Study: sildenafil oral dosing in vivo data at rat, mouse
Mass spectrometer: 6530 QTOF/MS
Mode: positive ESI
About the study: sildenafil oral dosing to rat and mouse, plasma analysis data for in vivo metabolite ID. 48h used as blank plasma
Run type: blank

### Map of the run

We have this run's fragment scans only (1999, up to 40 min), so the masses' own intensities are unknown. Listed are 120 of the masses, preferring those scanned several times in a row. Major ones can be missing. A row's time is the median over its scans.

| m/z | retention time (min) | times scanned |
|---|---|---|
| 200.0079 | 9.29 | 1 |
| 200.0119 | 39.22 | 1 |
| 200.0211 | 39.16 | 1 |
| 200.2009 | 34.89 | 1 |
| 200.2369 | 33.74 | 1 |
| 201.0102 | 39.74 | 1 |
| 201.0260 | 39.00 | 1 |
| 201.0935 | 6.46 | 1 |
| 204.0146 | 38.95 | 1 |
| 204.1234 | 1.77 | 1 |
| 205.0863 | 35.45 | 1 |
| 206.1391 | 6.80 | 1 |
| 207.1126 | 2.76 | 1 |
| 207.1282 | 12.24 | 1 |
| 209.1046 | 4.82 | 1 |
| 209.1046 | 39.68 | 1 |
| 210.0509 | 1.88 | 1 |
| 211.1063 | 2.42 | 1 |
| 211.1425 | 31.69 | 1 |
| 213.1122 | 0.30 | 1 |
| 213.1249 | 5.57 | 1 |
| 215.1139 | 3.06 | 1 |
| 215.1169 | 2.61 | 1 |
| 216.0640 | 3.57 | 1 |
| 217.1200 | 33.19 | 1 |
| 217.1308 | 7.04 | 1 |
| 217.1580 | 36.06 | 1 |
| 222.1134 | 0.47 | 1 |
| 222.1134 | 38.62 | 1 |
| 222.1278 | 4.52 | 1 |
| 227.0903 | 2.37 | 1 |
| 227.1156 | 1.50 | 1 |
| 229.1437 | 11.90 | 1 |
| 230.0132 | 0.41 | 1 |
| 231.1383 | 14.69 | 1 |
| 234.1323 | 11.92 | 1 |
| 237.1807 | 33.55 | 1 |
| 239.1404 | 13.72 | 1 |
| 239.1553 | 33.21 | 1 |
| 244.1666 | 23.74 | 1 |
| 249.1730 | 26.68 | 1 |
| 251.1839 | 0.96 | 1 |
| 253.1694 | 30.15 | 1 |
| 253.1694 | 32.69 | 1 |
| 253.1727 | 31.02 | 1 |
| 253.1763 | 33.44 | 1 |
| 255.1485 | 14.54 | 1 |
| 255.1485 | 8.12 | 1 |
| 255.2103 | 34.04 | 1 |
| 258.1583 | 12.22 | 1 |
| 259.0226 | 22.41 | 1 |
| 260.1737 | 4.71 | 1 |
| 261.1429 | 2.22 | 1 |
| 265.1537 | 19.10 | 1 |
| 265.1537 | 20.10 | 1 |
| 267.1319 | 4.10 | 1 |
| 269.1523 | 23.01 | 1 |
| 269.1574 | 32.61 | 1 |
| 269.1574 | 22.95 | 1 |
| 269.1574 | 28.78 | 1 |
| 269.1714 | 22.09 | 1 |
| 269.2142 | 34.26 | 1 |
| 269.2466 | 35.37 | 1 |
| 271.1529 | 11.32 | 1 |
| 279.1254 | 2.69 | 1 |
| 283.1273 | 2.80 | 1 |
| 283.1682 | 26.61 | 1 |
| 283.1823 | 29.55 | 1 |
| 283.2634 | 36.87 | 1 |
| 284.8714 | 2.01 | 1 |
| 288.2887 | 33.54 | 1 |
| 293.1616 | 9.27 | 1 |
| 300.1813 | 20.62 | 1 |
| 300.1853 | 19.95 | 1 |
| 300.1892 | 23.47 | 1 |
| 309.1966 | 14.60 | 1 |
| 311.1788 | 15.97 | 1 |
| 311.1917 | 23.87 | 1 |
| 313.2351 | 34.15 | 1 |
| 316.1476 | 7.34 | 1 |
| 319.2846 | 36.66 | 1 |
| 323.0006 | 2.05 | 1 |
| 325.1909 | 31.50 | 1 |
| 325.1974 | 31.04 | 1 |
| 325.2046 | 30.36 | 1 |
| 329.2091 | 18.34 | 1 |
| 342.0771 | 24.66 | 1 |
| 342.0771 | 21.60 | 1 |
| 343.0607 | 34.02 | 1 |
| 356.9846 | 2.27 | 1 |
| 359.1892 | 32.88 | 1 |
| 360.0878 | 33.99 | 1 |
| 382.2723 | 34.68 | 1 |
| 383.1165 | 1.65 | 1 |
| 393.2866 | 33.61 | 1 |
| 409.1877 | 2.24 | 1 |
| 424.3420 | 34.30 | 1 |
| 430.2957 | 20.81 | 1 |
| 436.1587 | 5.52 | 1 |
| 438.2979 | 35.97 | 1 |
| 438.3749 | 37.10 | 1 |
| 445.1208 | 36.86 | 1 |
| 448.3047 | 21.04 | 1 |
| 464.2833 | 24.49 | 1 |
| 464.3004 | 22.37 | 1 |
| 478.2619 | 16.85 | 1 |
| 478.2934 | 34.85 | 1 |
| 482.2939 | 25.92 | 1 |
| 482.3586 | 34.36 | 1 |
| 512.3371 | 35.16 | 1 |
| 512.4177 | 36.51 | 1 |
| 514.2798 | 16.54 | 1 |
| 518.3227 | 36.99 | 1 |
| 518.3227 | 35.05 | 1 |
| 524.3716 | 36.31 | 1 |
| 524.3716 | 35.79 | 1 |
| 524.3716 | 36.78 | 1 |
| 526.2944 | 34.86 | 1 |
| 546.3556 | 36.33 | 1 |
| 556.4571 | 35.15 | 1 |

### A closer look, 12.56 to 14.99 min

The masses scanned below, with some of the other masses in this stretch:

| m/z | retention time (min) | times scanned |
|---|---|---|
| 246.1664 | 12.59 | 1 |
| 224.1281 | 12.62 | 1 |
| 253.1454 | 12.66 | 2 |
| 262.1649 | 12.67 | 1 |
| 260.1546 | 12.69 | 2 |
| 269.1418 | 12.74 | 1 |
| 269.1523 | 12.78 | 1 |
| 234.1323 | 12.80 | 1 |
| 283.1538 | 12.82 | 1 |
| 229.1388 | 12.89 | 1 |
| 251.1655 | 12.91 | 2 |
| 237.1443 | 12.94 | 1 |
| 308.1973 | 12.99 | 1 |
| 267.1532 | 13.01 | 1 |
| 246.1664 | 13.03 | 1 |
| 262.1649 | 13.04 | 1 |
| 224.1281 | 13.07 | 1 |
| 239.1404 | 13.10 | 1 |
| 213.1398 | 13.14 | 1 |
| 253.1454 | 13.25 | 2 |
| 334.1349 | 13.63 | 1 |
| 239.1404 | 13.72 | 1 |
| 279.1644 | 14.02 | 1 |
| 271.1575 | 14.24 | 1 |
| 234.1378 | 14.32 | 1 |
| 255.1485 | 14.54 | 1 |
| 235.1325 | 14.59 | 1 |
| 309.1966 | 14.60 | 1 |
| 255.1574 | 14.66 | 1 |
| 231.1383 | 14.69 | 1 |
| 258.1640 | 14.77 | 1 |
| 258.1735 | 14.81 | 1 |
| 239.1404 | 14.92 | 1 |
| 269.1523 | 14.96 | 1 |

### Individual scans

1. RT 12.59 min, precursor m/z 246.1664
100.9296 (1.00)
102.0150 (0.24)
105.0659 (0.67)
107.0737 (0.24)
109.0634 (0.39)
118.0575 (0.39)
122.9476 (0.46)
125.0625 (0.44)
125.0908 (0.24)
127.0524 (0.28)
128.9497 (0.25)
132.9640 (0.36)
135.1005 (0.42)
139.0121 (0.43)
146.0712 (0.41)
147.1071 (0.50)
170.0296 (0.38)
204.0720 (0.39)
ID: No formula scored well. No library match.

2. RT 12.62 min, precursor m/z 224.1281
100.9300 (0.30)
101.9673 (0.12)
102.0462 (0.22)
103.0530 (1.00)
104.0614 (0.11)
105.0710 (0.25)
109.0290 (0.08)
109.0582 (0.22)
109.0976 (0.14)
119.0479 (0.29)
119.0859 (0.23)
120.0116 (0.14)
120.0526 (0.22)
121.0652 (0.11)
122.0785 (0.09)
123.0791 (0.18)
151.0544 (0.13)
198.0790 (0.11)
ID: Ion formula probably C12H18NO3+.

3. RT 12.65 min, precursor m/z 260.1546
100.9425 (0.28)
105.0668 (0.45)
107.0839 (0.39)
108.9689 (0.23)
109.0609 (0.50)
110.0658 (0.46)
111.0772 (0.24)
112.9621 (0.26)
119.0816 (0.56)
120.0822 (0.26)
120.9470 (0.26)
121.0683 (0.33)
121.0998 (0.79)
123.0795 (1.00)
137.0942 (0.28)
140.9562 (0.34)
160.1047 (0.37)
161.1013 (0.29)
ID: No formula scored well. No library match.

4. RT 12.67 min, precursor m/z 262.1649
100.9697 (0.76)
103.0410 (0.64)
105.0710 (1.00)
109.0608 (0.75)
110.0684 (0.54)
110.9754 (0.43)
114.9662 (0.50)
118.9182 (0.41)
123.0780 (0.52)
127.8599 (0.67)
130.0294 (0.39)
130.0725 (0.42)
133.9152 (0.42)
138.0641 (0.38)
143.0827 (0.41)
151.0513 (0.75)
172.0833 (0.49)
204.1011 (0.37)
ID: Ion formula probably C12H24NO5+. Another ion of the same compound would help confirm this. Some main peaks are unassigned, so the spectrum may be mixed.

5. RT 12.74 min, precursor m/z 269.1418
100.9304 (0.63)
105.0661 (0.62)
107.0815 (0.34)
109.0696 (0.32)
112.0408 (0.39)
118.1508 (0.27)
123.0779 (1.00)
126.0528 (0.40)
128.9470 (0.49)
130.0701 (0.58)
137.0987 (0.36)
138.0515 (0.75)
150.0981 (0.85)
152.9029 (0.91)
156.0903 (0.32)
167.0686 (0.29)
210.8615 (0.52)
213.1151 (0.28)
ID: Losses from the precursor: C5H8O4 to 137.0987. No formula scored well. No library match.

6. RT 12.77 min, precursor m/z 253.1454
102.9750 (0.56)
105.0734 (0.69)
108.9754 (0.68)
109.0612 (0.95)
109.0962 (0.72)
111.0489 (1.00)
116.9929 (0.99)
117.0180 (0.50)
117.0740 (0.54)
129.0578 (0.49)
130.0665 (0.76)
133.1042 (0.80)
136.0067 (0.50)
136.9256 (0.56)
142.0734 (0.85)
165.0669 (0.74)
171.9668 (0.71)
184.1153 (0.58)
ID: No formula scored well. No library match.

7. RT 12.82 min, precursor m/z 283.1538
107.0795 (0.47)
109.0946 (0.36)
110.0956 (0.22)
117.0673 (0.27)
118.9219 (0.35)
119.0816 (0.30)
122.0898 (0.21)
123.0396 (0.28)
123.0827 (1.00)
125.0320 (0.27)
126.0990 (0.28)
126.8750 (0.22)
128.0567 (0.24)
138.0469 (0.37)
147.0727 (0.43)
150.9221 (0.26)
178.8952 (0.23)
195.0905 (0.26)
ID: Ion formula probably C15H23O5+. Some main peaks are unassigned, so the spectrum may be mixed.

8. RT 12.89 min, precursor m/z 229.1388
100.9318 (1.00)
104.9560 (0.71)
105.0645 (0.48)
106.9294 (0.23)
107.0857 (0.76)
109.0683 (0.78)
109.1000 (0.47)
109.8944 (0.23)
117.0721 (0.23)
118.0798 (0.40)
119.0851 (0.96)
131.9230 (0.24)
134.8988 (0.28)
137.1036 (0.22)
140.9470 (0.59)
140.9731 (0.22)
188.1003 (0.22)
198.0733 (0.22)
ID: Fragments with one fitting formula: 107.0857 C8H11+. No formula scored well. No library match.

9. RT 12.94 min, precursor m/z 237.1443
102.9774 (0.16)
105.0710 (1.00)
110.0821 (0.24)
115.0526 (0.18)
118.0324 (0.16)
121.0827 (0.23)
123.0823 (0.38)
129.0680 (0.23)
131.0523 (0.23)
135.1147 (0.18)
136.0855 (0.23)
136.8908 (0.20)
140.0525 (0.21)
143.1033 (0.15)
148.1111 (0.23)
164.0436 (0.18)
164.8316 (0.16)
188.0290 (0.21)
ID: No formula scored well. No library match.

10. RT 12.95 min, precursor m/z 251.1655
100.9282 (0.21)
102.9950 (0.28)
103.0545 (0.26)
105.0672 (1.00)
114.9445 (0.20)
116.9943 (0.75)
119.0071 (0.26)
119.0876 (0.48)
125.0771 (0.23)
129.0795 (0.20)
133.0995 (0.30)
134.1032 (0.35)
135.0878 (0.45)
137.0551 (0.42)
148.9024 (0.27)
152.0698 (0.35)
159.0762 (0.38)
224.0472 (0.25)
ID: Fragments with one fitting formula: 103.0545 C8H7+. No formula scored well. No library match.

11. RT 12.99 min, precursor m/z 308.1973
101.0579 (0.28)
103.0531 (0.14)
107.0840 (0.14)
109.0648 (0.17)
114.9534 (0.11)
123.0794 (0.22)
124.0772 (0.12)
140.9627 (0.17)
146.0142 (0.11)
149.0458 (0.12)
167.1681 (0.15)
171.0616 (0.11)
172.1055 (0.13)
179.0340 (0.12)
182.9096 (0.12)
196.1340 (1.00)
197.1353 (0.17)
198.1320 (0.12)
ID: Likely formula C16H25N3O3 ([M+H]+, ion C16H26N3O3+).

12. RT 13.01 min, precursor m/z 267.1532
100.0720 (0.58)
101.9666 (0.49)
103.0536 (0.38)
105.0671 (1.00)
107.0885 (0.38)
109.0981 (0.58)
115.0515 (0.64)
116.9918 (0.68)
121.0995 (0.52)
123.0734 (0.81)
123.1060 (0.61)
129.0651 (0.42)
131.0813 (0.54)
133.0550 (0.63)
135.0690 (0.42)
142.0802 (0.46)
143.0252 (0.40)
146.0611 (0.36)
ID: Fragments with one fitting formula: 131.0813 C5H11N2O2+. No formula scored well. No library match.

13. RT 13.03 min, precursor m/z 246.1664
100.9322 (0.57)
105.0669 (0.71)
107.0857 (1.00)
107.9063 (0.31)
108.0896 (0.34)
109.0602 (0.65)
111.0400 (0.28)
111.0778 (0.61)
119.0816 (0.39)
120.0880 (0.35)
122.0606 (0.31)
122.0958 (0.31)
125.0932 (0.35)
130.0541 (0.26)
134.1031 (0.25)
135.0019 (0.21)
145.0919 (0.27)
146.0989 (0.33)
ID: No formula scored well. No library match.

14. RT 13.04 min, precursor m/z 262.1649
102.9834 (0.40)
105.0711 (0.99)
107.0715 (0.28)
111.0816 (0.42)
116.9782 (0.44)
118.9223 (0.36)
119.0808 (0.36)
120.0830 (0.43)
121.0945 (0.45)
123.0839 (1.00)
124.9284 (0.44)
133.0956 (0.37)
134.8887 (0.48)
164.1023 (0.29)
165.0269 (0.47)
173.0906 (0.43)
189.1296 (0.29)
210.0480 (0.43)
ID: Ion formula probably C12H24NO5+. Another ion of the same compound would help confirm this. Some main peaks are unassigned, so the spectrum may be mixed.

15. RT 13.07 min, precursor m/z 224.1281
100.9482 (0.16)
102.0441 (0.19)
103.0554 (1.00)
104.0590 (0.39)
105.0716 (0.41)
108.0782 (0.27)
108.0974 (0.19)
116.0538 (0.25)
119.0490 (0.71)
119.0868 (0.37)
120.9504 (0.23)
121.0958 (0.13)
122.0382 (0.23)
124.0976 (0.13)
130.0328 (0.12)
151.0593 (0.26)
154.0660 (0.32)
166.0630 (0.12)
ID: Ion formula probably C12H18NO3+. Some main peaks are unassigned, so the spectrum may be mixed.

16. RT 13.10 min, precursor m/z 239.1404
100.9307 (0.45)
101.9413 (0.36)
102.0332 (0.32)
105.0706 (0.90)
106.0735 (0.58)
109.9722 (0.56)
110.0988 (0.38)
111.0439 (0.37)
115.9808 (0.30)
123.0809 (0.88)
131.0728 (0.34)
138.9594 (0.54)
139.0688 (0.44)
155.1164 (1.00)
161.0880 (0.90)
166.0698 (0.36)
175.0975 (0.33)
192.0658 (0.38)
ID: Losses from the precursor: C5H7NO3 to 110.0988. Fragments with one fitting formula: 111.0439 C6H7O2+. No formula scored well. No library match.

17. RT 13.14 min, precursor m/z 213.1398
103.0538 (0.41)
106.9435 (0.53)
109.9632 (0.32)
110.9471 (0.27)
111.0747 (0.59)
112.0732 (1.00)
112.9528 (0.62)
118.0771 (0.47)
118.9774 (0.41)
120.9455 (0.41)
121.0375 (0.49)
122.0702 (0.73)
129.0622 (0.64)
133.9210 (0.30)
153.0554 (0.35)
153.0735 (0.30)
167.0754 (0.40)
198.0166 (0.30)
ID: Fragments with one fitting formula: 103.0538 C8H7+. No formula scored well. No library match.

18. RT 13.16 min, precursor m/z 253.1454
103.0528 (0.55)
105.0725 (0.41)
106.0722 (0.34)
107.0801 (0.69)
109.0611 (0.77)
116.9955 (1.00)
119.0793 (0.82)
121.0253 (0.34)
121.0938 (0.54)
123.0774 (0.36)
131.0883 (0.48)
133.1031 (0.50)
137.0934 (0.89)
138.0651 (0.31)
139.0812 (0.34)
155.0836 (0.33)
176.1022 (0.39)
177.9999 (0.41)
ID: No formula scored well. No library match.

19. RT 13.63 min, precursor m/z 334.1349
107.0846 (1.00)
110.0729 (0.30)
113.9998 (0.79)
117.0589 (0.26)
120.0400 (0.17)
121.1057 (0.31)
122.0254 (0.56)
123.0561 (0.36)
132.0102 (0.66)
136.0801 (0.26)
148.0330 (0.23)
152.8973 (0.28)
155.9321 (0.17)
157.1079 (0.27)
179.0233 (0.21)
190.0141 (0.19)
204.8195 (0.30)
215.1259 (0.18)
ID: Fragments with one fitting formula: 157.1079 C6H13N4O+. No formula scored well. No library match.

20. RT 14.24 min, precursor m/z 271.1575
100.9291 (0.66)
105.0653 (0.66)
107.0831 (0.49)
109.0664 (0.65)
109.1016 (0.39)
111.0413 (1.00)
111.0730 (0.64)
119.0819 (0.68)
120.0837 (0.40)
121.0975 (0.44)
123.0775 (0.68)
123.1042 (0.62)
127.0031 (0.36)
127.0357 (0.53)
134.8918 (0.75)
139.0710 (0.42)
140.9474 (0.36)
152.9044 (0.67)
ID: Fragments with one fitting formula: 109.1016 C8H13+. No formula scored well. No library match.

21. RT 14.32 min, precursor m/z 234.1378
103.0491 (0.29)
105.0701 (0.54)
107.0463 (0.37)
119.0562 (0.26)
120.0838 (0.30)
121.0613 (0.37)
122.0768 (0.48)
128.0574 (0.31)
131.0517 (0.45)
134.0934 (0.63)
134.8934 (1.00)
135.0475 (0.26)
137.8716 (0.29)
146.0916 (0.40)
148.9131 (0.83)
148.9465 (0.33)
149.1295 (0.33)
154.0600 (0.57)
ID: No formula scored well. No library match.

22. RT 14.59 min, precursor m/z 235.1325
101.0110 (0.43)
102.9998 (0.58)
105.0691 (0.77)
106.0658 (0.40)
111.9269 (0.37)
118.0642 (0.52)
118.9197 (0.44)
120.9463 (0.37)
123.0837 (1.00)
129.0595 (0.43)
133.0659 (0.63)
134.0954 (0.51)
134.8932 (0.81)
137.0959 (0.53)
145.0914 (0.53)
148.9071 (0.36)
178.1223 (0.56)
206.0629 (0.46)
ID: Fragments with one fitting formula: 137.0959 C9H13O+. No formula scored well. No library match.

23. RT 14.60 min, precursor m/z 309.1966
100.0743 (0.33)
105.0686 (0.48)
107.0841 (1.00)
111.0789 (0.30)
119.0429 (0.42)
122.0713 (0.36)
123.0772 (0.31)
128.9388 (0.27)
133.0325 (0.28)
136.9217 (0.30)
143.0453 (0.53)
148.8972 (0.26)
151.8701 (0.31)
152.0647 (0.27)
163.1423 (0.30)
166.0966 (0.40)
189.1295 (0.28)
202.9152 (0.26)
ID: No formula scored well. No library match.

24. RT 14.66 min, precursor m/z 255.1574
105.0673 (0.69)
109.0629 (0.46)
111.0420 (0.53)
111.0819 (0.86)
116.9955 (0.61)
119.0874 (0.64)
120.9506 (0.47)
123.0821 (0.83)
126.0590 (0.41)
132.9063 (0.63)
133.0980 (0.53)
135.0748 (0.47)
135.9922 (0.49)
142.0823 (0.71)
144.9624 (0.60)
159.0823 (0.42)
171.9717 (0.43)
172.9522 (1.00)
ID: No formula scored well. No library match.

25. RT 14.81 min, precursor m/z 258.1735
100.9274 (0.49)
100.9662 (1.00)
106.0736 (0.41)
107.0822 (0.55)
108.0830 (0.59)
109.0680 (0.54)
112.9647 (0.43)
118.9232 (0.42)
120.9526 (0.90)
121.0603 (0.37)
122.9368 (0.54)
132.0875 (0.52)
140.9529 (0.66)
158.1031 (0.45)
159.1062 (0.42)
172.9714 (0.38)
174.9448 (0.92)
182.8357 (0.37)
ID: No formula scored well. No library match.

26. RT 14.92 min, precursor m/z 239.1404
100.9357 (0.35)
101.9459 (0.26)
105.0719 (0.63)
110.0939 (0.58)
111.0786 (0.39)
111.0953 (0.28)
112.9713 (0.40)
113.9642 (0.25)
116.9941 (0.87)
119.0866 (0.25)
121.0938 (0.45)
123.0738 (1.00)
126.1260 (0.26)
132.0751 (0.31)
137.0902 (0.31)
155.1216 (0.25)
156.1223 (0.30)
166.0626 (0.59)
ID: No formula scored well. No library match.

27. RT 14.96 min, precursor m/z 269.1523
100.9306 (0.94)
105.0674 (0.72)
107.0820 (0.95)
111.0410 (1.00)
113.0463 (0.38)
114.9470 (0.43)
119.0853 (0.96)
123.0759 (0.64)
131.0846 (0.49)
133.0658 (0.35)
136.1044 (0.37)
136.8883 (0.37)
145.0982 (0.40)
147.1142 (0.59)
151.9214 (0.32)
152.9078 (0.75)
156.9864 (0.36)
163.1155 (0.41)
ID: Fragments with one fitting formula: 119.0853 C9H11+, 107.0820 C3H11N2O2+. No formula scored well. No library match.

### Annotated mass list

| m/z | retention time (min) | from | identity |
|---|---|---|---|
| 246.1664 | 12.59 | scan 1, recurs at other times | no label (perhaps background, or a peak's tail) |
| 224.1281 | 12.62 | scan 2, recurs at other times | tentatively C12H18NO3+ (perhaps background, or a peak's tail) |
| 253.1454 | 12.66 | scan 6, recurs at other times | no label (perhaps background, or a peak's tail) |
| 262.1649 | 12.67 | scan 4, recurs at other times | tentatively C12H24NO5+ (the spectrum may be mixed) (perhaps background, or a peak's tail) |
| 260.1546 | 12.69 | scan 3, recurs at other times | no label (perhaps background, or a peak's tail) |
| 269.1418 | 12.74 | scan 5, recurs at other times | no label (perhaps background, or a peak's tail) |
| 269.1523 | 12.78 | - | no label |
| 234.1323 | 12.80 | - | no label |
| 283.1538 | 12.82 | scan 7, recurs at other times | tentatively C15H23O5+ (the spectrum may be mixed) (perhaps background, or a peak's tail) |
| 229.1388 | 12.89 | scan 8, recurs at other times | no label (perhaps background, or a peak's tail) |
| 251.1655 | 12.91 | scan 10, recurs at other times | no label (perhaps background, or a peak's tail) |
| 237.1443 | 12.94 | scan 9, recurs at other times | no label (perhaps background, or a peak's tail) |
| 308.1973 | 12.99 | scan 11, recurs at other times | probably C16H25N3O3 [M+H]+ (perhaps background, or a peak's tail) |
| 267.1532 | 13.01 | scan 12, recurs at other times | no label (perhaps background, or a peak's tail) |
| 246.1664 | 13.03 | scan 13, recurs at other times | no label (perhaps background, or a peak's tail) |
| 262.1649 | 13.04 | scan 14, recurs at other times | tentatively C12H24NO5+ (the spectrum may be mixed) (perhaps background, or a peak's tail) |
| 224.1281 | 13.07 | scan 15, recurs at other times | tentatively C12H18NO3+ (the spectrum may be mixed) (perhaps background, or a peak's tail) |
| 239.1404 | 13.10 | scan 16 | no label |
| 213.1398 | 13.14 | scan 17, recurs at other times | no label (perhaps background, or a peak's tail) |
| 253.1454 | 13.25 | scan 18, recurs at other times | no label (perhaps background, or a peak's tail) |
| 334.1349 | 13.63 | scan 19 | no label |
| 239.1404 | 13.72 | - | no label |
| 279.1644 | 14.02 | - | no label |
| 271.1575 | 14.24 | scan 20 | no label |
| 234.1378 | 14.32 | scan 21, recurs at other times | no label (perhaps background, or a peak's tail) |
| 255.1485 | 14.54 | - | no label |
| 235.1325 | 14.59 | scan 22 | no label |
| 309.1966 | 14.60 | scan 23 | no label |
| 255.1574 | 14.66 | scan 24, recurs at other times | no label (perhaps background, or a peak's tail) |
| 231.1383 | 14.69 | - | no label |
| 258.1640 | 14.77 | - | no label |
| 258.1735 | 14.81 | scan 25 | no label |
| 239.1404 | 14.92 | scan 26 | no label |
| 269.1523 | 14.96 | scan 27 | no label |